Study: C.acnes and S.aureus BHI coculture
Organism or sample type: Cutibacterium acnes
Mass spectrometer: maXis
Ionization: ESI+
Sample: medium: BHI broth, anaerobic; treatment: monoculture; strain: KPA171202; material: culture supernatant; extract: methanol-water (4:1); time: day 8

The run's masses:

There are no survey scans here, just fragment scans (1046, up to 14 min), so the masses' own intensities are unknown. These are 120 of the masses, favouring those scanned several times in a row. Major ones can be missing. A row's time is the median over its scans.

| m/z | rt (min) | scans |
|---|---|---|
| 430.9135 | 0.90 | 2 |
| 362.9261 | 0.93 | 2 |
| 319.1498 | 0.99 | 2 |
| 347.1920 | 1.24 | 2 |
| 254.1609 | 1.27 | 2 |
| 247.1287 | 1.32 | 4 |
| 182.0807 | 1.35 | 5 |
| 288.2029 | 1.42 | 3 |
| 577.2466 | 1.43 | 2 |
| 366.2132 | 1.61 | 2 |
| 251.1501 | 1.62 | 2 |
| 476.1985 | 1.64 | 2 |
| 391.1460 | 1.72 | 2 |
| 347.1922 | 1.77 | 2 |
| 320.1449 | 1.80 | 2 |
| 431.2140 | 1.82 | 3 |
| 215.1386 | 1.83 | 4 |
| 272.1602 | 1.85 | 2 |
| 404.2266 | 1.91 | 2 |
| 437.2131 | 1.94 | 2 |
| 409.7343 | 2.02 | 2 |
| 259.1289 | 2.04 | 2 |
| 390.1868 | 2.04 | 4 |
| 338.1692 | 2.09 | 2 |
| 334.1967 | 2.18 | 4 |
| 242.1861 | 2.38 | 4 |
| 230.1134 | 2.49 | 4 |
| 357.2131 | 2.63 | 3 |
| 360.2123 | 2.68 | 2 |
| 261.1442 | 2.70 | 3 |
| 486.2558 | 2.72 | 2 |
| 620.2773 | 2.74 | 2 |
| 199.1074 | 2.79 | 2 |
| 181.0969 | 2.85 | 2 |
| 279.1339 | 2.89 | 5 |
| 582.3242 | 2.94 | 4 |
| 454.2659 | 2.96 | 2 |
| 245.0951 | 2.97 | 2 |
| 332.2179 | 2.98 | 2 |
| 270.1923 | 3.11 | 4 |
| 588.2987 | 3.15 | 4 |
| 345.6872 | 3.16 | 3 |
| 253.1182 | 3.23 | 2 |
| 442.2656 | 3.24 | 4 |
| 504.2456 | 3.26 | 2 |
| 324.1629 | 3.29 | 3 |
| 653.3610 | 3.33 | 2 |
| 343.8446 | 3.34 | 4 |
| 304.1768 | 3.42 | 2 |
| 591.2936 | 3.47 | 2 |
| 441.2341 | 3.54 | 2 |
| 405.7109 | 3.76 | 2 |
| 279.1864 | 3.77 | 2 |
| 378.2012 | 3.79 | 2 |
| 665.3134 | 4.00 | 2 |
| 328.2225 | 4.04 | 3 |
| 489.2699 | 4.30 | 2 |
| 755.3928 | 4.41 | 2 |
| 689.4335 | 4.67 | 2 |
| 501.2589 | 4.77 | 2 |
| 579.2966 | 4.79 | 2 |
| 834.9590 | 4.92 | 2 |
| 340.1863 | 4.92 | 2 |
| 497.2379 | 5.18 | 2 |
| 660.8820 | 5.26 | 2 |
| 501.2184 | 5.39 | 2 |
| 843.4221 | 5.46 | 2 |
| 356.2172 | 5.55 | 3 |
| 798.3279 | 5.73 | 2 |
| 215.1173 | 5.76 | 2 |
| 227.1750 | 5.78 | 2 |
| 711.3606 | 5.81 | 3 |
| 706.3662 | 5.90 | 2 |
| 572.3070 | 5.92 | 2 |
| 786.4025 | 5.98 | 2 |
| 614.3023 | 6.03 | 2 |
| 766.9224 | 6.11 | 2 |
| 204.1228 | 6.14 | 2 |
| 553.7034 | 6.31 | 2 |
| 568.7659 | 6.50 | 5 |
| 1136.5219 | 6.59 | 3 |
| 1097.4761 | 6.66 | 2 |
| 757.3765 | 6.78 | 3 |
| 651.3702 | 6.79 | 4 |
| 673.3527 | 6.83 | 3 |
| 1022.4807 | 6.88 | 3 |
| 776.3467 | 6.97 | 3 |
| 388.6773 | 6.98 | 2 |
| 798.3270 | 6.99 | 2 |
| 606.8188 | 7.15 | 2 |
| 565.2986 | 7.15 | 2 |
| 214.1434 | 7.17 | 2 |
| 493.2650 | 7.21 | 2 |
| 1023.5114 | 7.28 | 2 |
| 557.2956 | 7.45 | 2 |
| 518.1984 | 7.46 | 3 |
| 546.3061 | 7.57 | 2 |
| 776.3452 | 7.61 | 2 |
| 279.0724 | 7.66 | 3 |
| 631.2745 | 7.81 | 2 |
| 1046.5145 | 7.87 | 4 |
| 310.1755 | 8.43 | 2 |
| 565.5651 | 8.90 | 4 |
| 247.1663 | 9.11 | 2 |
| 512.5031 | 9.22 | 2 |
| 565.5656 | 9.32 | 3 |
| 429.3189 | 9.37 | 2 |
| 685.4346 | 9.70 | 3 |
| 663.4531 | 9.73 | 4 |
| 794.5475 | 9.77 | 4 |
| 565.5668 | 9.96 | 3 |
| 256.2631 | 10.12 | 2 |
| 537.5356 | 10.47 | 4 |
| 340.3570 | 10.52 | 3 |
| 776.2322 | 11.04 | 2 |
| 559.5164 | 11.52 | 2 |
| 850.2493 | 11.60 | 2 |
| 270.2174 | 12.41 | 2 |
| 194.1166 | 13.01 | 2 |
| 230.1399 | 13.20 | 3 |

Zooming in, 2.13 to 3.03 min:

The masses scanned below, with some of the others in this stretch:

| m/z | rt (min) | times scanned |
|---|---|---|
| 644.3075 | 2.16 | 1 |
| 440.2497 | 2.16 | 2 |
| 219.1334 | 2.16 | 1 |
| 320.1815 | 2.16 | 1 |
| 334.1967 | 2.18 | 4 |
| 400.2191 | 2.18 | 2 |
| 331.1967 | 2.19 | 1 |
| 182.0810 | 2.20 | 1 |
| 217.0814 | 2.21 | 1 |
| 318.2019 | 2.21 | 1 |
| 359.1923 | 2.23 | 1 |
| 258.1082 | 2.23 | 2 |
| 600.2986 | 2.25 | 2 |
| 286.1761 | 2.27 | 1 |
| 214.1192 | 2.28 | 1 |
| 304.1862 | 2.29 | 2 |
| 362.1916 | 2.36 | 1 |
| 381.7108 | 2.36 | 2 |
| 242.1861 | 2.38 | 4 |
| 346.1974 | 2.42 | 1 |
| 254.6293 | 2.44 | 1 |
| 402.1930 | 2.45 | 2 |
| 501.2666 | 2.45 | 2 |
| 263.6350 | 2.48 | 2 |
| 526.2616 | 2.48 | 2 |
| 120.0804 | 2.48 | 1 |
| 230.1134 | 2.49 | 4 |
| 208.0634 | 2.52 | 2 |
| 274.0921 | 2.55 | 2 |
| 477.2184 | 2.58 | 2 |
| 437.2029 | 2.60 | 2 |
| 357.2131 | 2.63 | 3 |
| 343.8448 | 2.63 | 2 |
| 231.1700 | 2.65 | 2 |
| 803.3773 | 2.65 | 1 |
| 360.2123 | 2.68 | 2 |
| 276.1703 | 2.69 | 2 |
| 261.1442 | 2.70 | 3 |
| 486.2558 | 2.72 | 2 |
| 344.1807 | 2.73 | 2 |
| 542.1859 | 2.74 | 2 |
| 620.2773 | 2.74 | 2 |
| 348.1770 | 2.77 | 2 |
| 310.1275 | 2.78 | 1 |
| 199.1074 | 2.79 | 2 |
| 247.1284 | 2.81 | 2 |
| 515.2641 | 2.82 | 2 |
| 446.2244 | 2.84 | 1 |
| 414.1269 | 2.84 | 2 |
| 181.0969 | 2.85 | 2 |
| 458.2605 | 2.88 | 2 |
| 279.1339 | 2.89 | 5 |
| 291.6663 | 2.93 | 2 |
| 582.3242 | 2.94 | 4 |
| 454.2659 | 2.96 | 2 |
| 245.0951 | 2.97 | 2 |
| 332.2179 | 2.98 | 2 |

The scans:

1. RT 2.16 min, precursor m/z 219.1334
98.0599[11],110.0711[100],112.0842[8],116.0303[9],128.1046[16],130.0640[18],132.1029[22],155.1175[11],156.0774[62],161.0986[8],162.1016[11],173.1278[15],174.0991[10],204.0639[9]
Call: The ion is C9H19N2O4+. A better scan would help confirm this.

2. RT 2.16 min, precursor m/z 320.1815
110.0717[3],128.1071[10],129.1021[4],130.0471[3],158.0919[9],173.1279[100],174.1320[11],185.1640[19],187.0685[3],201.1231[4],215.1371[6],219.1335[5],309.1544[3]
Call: C13H26N3O6+; most likely C13H25N3O6 as [M+H]+. No structure assigned.
Peak formulas, by exact mass: 128.1071 C7H14NO+ | 129.1021 C6H13N2O+ | 158.0919 C6H12N3O2+ | 173.1279 C8H17N2O2+ | 185.1640 C10H21N2O+ | 215.1371 C10H19N2O3+ | 219.1335 C9H19N2O4+

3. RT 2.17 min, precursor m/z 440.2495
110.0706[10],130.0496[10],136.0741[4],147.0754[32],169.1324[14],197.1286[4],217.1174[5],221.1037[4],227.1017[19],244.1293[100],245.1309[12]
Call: C20H34N5O6+; most likely C20H33N5O6 as [M+H]+. No structure assigned. Likely class: Polypeptides.
Ranked candidates for C20H33N5O6 [M+H]+: 0.24 CC(C)C(NC(=O)C1CCCN1)C(=O)N1CCCC1C(=O)NC(CCC(N)=O)C(=O)O (in silico) | 0.76 none of these
Peak formulas, by exact mass: 110.0706 C5H8N3+ | 130.0496 C5H8NO3+ | 147.0754 C5H11N2O3+ | 169.1324 C9H17N2O+ | 217.1174 C9H17N2O4+ | 227.1017 C10H15N2O4+

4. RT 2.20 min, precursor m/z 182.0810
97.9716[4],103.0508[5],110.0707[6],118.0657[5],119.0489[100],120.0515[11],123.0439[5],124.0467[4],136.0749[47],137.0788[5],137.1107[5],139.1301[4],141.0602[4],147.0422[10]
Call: [M+H]+ of C9H11NO3: Tyrosine, NC(Cc1ccc(O)cc1)C(=O)O. A better scan would help confirm this.
Ranked candidates for C9H11NO3 [M+H]+: 0.90 Tyrosine, NC(Cc1ccc(O)cc1)C(=O)O | 0.10 none of these
Peak formulas, by exact mass: 119.0489 C8H7O+ (loss of CH5NO2) | 123.0439 C7H7O2+ (loss of C2H5NO) | 136.0749 C8H10NO+ tyrosine immonium

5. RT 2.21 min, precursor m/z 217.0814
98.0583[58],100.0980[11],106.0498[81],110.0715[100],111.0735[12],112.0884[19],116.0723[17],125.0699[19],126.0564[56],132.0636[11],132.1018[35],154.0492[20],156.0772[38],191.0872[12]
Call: Ion formula probably C8H13N2O5+. A better scan would help confirm this.

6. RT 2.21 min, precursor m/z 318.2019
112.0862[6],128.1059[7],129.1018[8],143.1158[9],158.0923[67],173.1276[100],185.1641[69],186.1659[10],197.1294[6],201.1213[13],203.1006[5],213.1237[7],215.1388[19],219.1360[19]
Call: C14H28N3O5+; most likely C14H27N3O5 as [M+H]+. No structure assigned.
Peak formulas, by exact mass: 112.0862 C5H10N3+ | 128.1059 C7H14NO+ | 129.1018 C6H13N2O+ | 158.0923 C6H12N3O2+ | 173.1276 C8H17N2O2+ | 185.1641 C10H21N2O+ | 215.1388 C10H19N2O3+ | 219.1360 C12H17N3O+•

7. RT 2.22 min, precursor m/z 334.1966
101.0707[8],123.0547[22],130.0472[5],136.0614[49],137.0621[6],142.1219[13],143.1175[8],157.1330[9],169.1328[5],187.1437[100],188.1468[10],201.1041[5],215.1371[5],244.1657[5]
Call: C14H28N3O6+; most likely C14H27N3O6 as [M+H]+. No structure assigned.
Peak formulas, by exact mass: 101.0707 C4H9N2O+ | 123.0547 C6H7N2O+ | 142.1219 C8H16NO+ | 143.1175 C7H15N2O+ | 157.1330 C8H17N2O+ | 169.1328 C9H17N2O+ | 187.1437 C9H19N2O2+ | 215.1371 C10H19N2O3+

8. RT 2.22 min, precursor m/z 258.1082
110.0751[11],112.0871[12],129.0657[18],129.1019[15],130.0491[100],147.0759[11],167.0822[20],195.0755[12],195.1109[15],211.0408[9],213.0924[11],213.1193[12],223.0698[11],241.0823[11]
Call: The ion is C10H16N3O5+.
Peak formulas, by exact mass: 112.0871 C5H10N3+ | 129.0657 C5H9N2O2+ | 129.1019 C6H13N2O+ | 130.0491 C5H8NO3+ | 147.0759 C5H11N2O3+ | 195.0755 C9H11N2O3+ (loss of CH5NO2) | 223.0698 C10H11N2O4+ (loss of H2O + NH3)

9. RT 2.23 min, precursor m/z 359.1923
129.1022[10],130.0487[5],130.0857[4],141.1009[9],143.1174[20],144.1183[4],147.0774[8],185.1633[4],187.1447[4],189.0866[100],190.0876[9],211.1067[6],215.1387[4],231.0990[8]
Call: Low-mass fragments fit 143.1174 C7H15N2O+, 129.1022 C6H13N2O+. Tentative formulas, best first: C15H27N4O6+ 0.13. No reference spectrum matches.

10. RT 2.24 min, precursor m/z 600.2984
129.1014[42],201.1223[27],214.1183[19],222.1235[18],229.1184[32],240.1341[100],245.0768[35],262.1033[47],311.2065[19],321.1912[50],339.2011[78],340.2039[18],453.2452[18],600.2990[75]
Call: C25H42N7O10+; most likely C25H41N7O10 as [M+H]+. No structure assigned. Likely class: Peptidomimetics.
Ranked candidates for C25H41N7O10 [M+H]+: 0.15 CC(C)C(NC(=O)C(CCCCN)NC(=O)C1CCC(=O)N1)C(=O)NC(CC(N)=O)C(=O)NC(CCC(=O)O)C(=O)O (in silico) | 0.85 none of these
Peak formulas, by exact mass: 129.1014 C6H13N2O+ | 201.1223 C9H17N2O3+ | 214.1183 C9H16N3O3+ | 222.1235 C11H16N3O2+ | 229.1184 C11H13N6+ | 321.1912 C16H25N4O3+ | 600.2990 C25H42N7O10+ precursor

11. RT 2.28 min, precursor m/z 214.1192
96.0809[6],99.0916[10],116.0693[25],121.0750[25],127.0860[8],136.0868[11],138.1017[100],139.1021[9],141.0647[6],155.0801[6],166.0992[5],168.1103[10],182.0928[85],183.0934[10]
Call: C9H16N3O3+; most likely C9H15N3O3 as [M+H]+. No structure assigned.
Peak formulas, by exact mass: 96.0809 C6H10N+ | 99.0916 C5H11N2+ | 116.0693 C5H10NO2+ (loss of C4H6N2O) | 121.0750 C7H9N2+ (loss of C2H7NO3) | 127.0860 C6H11N2O+ (loss of C3H5NO2) | 136.0868 C7H10N3+ (loss of C2H6O3) | 138.1017 C7H12N3+ (loss of C2H4O3) | 141.0647 C6H9N2O2+ (loss of C3H7NO) | 155.0801 C7H11N2O2+ (loss of C2H5NO)

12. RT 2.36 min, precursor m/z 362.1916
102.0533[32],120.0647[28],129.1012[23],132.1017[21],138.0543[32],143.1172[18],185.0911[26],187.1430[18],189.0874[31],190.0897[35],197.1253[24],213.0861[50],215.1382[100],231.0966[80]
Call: [M+H]+ of C15H27N3O7; a weak lead is Glu-Leu-Thr, CC(C)CC(NC(=O)C(N)CCC(=O)O)C(=O)NC(C(=O)O)C(C)O or something close to it.
Peak formulas, by exact mass: 120.0647 C4H10NO3+ | 129.1012 C6H13N2O+ | 132.1017 C6H14NO2+ | 138.0543 C7H8NO2+ | 143.1172 C7H15N2O+ | 185.0911 C8H13N2O3+ | 187.1430 C9H19N2O2+ | 213.0861 C9H13N2O4+ | 215.1382 C10H19N2O3+ | 231.0966 C9H15N2O5+

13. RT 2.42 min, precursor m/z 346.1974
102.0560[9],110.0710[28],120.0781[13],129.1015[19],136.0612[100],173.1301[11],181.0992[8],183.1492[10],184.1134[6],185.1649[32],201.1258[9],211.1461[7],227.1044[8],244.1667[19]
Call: Low-mass fragments fit 136.0612 C5H6N5+, 129.1015 C6H13N2O+. No confident formula. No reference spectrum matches.

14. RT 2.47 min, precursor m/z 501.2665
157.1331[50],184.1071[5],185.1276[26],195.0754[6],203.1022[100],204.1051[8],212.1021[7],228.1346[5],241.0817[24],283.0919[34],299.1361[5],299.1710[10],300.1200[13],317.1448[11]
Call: C21H37N6O8+; most likely C21H36N6O8 as [M+H]+. No structure assigned.
Ranked candidates for C21H36N6O8 [M+H]+: 0.07 CC(C)CC(NC(=O)C(C)N)C(=O)NC(CC(N)=O)C(=O)N1CCCC1C(=O)NC(CO)C(=O)O (in silico) | 0.04 CCC(C)C(NC(=O)C(C)N)C(=O)NC(CC(N)=O)C(=O)N1CCCC1C(=O)NC(CO)C(=O)O (in silico) | 0.89 none of these
Peak formulas, by exact mass: 157.1331 C8H17N2O+ | 184.1071 C8H14N3O2+ | 185.1276 C9H17N2O2+ | 195.0754 C9H11N2O3+ | 212.1021 C9H14N3O3+ | 283.0919 C12H15N2O6+ | 299.1710 C13H23N4O4+ | 300.1200 C14H20O7+• | 317.1448 C12H21N4O6+

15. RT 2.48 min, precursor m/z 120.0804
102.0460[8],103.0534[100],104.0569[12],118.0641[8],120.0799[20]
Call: The ion is C8H10N+.
Peak formulas, by exact mass: 103.0534 C8H7+ (loss of NH3) | 120.0799 C8H10N+ precursor

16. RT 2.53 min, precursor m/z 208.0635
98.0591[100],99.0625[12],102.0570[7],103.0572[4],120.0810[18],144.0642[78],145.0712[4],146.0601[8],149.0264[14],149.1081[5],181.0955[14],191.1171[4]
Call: C7H14NO4S+; most likely C7H13NO4S as [M+H]+. No structure assigned. Likely class: Carboxylic acids and derivatives.
Ranked candidates for C7H13NO4S [M+H]+: 0.40 N-Acetylmethionine sulfoxide, CC(=O)NC(CCS(C)=O)C(=O)O | 0.60 none of these
Peak formulas, by exact mass: 98.0591 C5H8NO+ | 144.0642 C6H10NO3+ (loss of CH4OS) | 149.0264 C5H9O3S+ (loss of C2H5NO)

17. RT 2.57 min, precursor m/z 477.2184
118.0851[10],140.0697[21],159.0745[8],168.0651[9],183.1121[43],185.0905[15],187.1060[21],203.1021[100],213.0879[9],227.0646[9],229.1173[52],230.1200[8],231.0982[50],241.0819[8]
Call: C19H33N4O10+; most likely C19H32N4O10 as [M+H]+. No structure assigned.
Ranked candidates for C19H32N4O10 [M+H]+: 0.14 CC(C)C(NC(=O)C(CCC(=O)O)NC(=O)C(CCC(=O)O)NC(=O)C(N)C(C)O)C(=O)O (in silico) | 0.86 none of these
Peak formulas, by exact mass: 118.0851 C5H12NO2+ | 140.0697 C7H10NO2+ | 168.0651 C8H10NO3+ | 183.1121 C9H15N2O2+ | 185.0905 C8H13N2O3+ | 187.1060 C8H15N2O3+ | 203.1021 C8H15N2O4+ | 227.0646 C9H11N2O5+ | 229.1173 C10H17N2O4+ | 231.0982 C12H13N3O2+•

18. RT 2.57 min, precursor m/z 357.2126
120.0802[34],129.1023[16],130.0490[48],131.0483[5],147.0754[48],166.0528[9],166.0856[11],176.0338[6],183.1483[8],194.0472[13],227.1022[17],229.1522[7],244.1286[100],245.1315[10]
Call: C16H29N4O5+; most likely C16H28N4O5 as [M+H]+. No structure assigned.
Ranked candidates for C16H28N4O5 [M+H]+: 0.22 Ile-Pro-Gln, CCC(C)C(N)C(=O)N1CCCC1C(=O)NC(CCC(N)=O)C(=O)O | 0.11 Leu-Pro-Gln, CC(C)CC(N)C(=O)N1CCCC1C(=O)NC(CCC(N)=O)C(=O)O | 0.67 none of these
Peak formulas, by exact mass: 120.0802 C8H10N+ | 129.1023 C6H13N2O+ | 130.0490 C5H8NO3+ | 131.0483 C9H7O+ | 147.0754 C5H11N2O3+ | 166.0856 C9H12NO2+ | 176.0338 C9H6NO3+ | 183.1483 C10H19N2O+ | 227.1022 C10H15N2O4+ | 244.1286 C10H18N3O4+

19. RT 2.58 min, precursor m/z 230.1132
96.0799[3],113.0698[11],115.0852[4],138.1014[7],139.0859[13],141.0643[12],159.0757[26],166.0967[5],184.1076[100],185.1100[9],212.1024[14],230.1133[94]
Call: C9H16N3O4+; most likely C9H15N3O4 as [M+H]+. No structure assigned.
Peak formulas, by exact mass: 113.0698 C5H9N2O+ | 115.0852 C5H11N2O+ | 138.1014 C7H12N3+ (loss of C2H4O4) | 139.0859 C7H11N2O+ (loss of C2H5NO3) | 141.0643 C6H9N2O2+ (loss of C3H7NO2) | 159.0757 C6H11N2O3+ (loss of C3H5NO) | 166.0967 C8H12N3O+ (loss of CH2O2 + H2O) | 184.1076 C8H14N3O2+ (loss of CH2O2) | 212.1024 C9H14N3O3+ (loss of H2O) | 230.1133 C9H16N3O4+ precursor

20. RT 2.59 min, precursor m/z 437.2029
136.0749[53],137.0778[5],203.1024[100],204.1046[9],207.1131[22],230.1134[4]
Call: C20H29N4O7+; most likely C20H28N4O7 as [M+H]+. No structure assigned.
Ranked candidates for C20H28N4O7 [M+H]+: 0.21 CC(N)C(=O)NC(Cc1ccc(O)cc1)C(=O)N1CCCC1C(=O)NC(CO)C(=O)O (in silico) | 0.79 none of these
Peak formulas, by exact mass: 136.0749 C8H10NO+ | 203.1024 C8H15N2O4+

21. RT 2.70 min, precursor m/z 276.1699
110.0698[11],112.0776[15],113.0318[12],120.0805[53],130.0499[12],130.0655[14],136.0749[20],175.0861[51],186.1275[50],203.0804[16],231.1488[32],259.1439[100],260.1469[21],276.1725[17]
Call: The ion is C15H22N3O2+. Likely class: Carboxylic acids and derivatives.
Ranked candidates for C15H21N3O2 [M+H]+: 0.17 3-(4-aminobutyl)-6-benzylpiperazine-2,5-dione, NCCCCC1NC(=O)C(Cc2ccccc2)NC1=O | 0.03 CC(C)(N)CC1NC(=O)C(Cc2ccccc2)NC1=O (in silico) | 0.80 none of these
Peak formulas, by exact mass: 110.0698 C5H8N3+ | 120.0805 C8H10N+ | 130.0655 C9H8N+ | 136.0749 C8H10NO+ | 175.0861 C10H11N2O+ | 186.1275 C13H16N+ (loss of C2H6N2O2) | 203.0804 C11H11N2O2+ (loss of C4H11N) | 231.1488 C14H19N2O+ (loss of CH3NO) | 259.1439 C15H19N2O2+ (loss of NH3) | 276.1725 C15H22N3O2+ precursor

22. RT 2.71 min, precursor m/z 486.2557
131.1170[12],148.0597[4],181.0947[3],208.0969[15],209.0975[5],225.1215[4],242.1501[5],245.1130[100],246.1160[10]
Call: The ion is C21H36N5O8+.
Peak formulas, by exact mass: 131.1170 C6H15N2O+ | 225.1215 C11H17N2O3+ | 245.1130 C10H17N2O5+

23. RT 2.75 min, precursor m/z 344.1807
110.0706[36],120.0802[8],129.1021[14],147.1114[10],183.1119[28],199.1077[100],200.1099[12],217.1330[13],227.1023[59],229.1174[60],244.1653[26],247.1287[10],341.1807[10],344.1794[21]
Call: C15H26N3O6+; most likely C15H25N3O6 as [M+H]+. No structure assigned. Likely class: Carboxylic acids and derivatives.
Peak formulas, by exact mass: 110.0706 C5H8N3+ | 120.0802 C8H10N+ | 129.1021 C6H13N2O+ | 147.1114 C6H15N2O2+ | 183.1119 C9H15N2O2+ | 199.1077 C9H15N2O3+ | 217.1330 C13H17N2O+ | 227.1023 C10H15N2O4+ | 229.1174 C10H17N2O4+ | 244.1653 C11H22N3O3+ | 247.1287 C10H19N2O5+ (loss of C5H7NO) | 344.1794 C15H26N3O6+ precursor

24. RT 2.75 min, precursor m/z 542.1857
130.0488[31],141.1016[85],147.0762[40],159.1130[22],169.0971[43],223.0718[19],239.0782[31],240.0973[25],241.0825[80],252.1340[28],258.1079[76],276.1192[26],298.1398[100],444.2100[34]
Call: C18H33N5O12P+; most likely C18H32N5O12P as [M+H]+. No structure assigned. Likely class: Polypeptides.
Peak formulas, by exact mass: 130.0488 C5H8NO3+ | 141.1016 C7H13N2O+ | 147.0762 C5H11N2O3+ | 159.1130 C7H15N2O2+ | 223.0718 C8H16O5P+ | 239.0782 C7H16N2O5P+ | 240.0973 C10H14N3O4+ | 241.0825 C8H18O6P+ | 276.1192 C8H23NO7P+ | 298.1398 C11H25NO6P+

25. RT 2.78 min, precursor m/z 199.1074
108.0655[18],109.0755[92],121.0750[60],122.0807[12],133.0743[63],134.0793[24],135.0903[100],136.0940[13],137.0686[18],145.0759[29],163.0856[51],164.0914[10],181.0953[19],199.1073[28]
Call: C9H15N2O3+; most likely C9H14N2O3 as [M+H]+. No structure assigned.
Ranked candidates for C9H14N2O3 [M+H]+: 0.19 2-Methyl-3-(2',3',4'-trihydroxybutyl)pyrazine, Cc1nccnc1CC(O)C(O)CO | 0.17 4-(6-methylpyrazin-2-yl)butane-1,2,3-triol, Cc1cncc(CC(O)C(O)CO)n1 | 0.64 none of these
Peak formulas, by exact mass: 108.0655 C3H10NO3+ (loss of C6H5N) | 109.0755 C6H9N2+ (loss of C3H6O3) | 121.0750 C7H9N2+ (loss of C2H6O3) | 135.0903 C8H11N2+ (loss of CH2O2 + H2O) | 145.0759 C9H9N2+ (loss of 3 H2O) | 163.0856 C9H11N2O+ (loss of 2 H2O) | 181.0953 C9H13N2O2+ (loss of H2O) | 199.1073 C9H15N2O3+ precursor

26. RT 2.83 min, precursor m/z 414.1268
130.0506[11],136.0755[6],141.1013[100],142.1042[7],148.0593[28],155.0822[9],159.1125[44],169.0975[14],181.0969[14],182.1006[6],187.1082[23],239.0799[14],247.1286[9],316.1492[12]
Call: C13H25N3O10P+; most likely C13H24N3O10P as [M+H]+. No structure assigned.
Ranked candidates for C13H24N3O10P [M+H]+: 0.19 CC(C)C(NC(=O)C(N)COP(=O)(O)O)C(=O)NC(CCC(=O)O)C(=O)O (in silico) | 0.81 none of these
Peak formulas, by exact mass: 136.0755 C8H10NO+ | 141.1013 C7H13N2O+ | 148.0593 C5H10NO4+ | 155.0822 C5H16O3P+ | 159.1125 C7H15N2O2+ | 169.0975 C6H18O3P+ | 181.0969 C9H13N2O2+ | 247.1286 C10H19N2O5+ | 316.1492 C13H22N3O6+ (loss of H3PO4)

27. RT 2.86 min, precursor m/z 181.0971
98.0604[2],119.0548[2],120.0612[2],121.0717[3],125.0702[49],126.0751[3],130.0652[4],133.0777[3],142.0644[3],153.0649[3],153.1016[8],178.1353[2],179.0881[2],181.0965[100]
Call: Comes out with scan 25, and the two masses fit one molecule, C9H14N2O3, as [M+H]+ there and [M+H-H2O]+ here. That would make the ion C9H13N2O2+.
Peak formulas, by exact mass: 98.0604 C5H8NO+ (loss of C4H5NO) | 125.0702 C6H9N2O+ (loss of C3H4O) | 153.0649 C7H9N2O2+ (loss of C2H4) | 153.1016 C8H13N2O+ (loss of CO) | 181.0965 C9H13N2O2+ precursor

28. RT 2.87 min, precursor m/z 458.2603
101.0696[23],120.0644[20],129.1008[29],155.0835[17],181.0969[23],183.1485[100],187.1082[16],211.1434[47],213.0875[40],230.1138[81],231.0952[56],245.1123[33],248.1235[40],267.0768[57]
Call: C20H36N5O7+; most likely C20H35N5O7 as [M+H]+. No structure assigned.
Peak formulas, by exact mass: 101.0696 C4H9N2O+ | 120.0644 C4H10NO3+ | 129.1008 C6H13N2O+ | 181.0969 C9H13N2O2+ | 183.1485 C10H19N2O+ | 211.1434 C11H19N2O2+ | 231.0952 C7H13N5O4+• | 245.1123 C10H17N2O5+ | 248.1235 C9H18N3O5+

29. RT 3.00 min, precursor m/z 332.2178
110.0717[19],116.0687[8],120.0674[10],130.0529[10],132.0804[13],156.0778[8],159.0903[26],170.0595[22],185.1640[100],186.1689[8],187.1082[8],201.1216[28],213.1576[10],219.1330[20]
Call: Ion formula probably C15H30N3O5+.
Ranked candidates for C15H29N3O5 [M+H]+: 0.14 Leu-Val-Thr, CC(C)CC(N)C(=O)NC(C(=O)NC(C(=O)O)C(C)O)C(C)C | 0.05 Val-Leu-Thr, CC(C)CC(NC(=O)C(N)C(C)C)C(=O)NC(C(=O)O)C(C)O | 0.04 Ile-Val-Thr, CCC(C)C(N)C(=O)NC(C(=O)NC(C(=O)O)C(C)O)C(C)C | 0.77 none of these
Peak formulas, by exact mass: 132.0804 C9H10N+ | 159.0903 C10H11N2+ | 170.0595 C11H8NO+ | 185.1640 C10H21N2O+ | 201.1216 C9H17N2O3+ | 219.1330 C9H19N2O4+

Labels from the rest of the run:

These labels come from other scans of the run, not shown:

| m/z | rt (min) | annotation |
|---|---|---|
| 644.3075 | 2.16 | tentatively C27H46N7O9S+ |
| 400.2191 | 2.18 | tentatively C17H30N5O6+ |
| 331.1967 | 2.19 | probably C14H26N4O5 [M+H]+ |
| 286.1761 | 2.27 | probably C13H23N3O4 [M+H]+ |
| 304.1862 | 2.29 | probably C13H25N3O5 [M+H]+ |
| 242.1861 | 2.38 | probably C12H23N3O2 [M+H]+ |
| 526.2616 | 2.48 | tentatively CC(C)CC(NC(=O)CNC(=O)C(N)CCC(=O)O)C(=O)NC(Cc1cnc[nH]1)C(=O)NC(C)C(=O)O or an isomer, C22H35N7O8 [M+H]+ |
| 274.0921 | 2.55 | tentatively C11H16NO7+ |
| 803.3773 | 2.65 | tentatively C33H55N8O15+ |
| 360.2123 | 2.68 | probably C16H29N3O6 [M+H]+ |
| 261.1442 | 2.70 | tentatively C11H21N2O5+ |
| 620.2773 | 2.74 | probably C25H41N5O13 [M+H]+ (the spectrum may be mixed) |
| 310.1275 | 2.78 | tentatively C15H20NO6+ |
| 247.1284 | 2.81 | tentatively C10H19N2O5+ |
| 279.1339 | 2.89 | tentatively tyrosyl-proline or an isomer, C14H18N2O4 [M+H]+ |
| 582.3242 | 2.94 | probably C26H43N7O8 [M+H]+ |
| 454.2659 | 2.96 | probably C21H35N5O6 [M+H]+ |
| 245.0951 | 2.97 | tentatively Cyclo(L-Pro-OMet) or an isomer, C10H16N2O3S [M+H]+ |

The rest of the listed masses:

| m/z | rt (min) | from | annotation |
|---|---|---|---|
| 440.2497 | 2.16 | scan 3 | probably C20H33N5O6 [M+H]+ |
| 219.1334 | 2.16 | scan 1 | probably C9H19N2O4+ |
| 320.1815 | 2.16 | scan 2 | probably C13H25N3O6 [M+H]+ |
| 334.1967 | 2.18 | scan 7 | probably C14H27N3O6 [M+H]+ |
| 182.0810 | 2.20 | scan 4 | likely Tyrosine, C9H11NO3 [M+H]+ |
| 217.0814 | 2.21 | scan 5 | tentatively C8H13N2O5+ |
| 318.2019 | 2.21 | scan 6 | probably C14H27N3O5 [M+H]+ |
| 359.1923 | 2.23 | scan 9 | not assigned |
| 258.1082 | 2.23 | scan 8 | C10H16N3O5+ |
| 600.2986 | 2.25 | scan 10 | probably C25H41N7O10 [M+H]+ |
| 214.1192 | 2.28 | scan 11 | probably C9H15N3O3 [M+H]+ |
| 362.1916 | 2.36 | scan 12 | tentatively Glu-Leu-Thr or an isomer, C15H27N3O7 [M+H]+ |
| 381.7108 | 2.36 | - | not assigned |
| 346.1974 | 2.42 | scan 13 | not assigned |
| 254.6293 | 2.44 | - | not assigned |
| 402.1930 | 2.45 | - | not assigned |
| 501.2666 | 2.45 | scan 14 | probably C21H36N6O8 [M+H]+ |
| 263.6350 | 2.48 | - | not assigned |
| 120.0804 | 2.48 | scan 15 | C8H10N+ |
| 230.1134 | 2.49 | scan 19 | probably C9H15N3O4 [M+H]+ |
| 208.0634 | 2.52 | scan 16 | probably C7H13NO4S [M+H]+ |
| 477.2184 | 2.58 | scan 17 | probably C19H32N4O10 [M+H]+ |
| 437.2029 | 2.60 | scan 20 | probably C20H28N4O7 [M+H]+ |
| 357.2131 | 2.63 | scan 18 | probably C16H28N4O5 [M+H]+ |
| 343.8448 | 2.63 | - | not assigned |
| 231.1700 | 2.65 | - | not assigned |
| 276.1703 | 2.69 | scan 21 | C15H22N3O2+ |
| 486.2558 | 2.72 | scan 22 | C21H36N5O8+ |
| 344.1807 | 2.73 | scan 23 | probably C15H25N3O6 [M+H]+ |
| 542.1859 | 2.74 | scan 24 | probably C18H32N5O12P [M+H]+ |
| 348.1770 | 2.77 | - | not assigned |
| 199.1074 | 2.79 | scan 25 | probably C9H14N2O3 [M+H]+ |
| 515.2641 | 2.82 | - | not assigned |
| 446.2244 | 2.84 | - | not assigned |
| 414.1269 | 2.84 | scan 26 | probably C13H24N3O10P [M+H]+ |
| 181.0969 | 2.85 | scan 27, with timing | probably [M+H-H2O]+ of the molecule that gives 199.1074 (C9H14N2O3) |
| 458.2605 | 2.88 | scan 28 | probably C20H35N5O7 [M+H]+ |
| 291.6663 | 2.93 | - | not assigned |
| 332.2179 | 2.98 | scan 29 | tentatively C15H30N3O5+ |

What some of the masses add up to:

- At 2.79 min, 2 masses probably come from one molecule, C9H14N2O3: 199.1074 [M+H]+ and 181.0969 [M+H-H2O]+.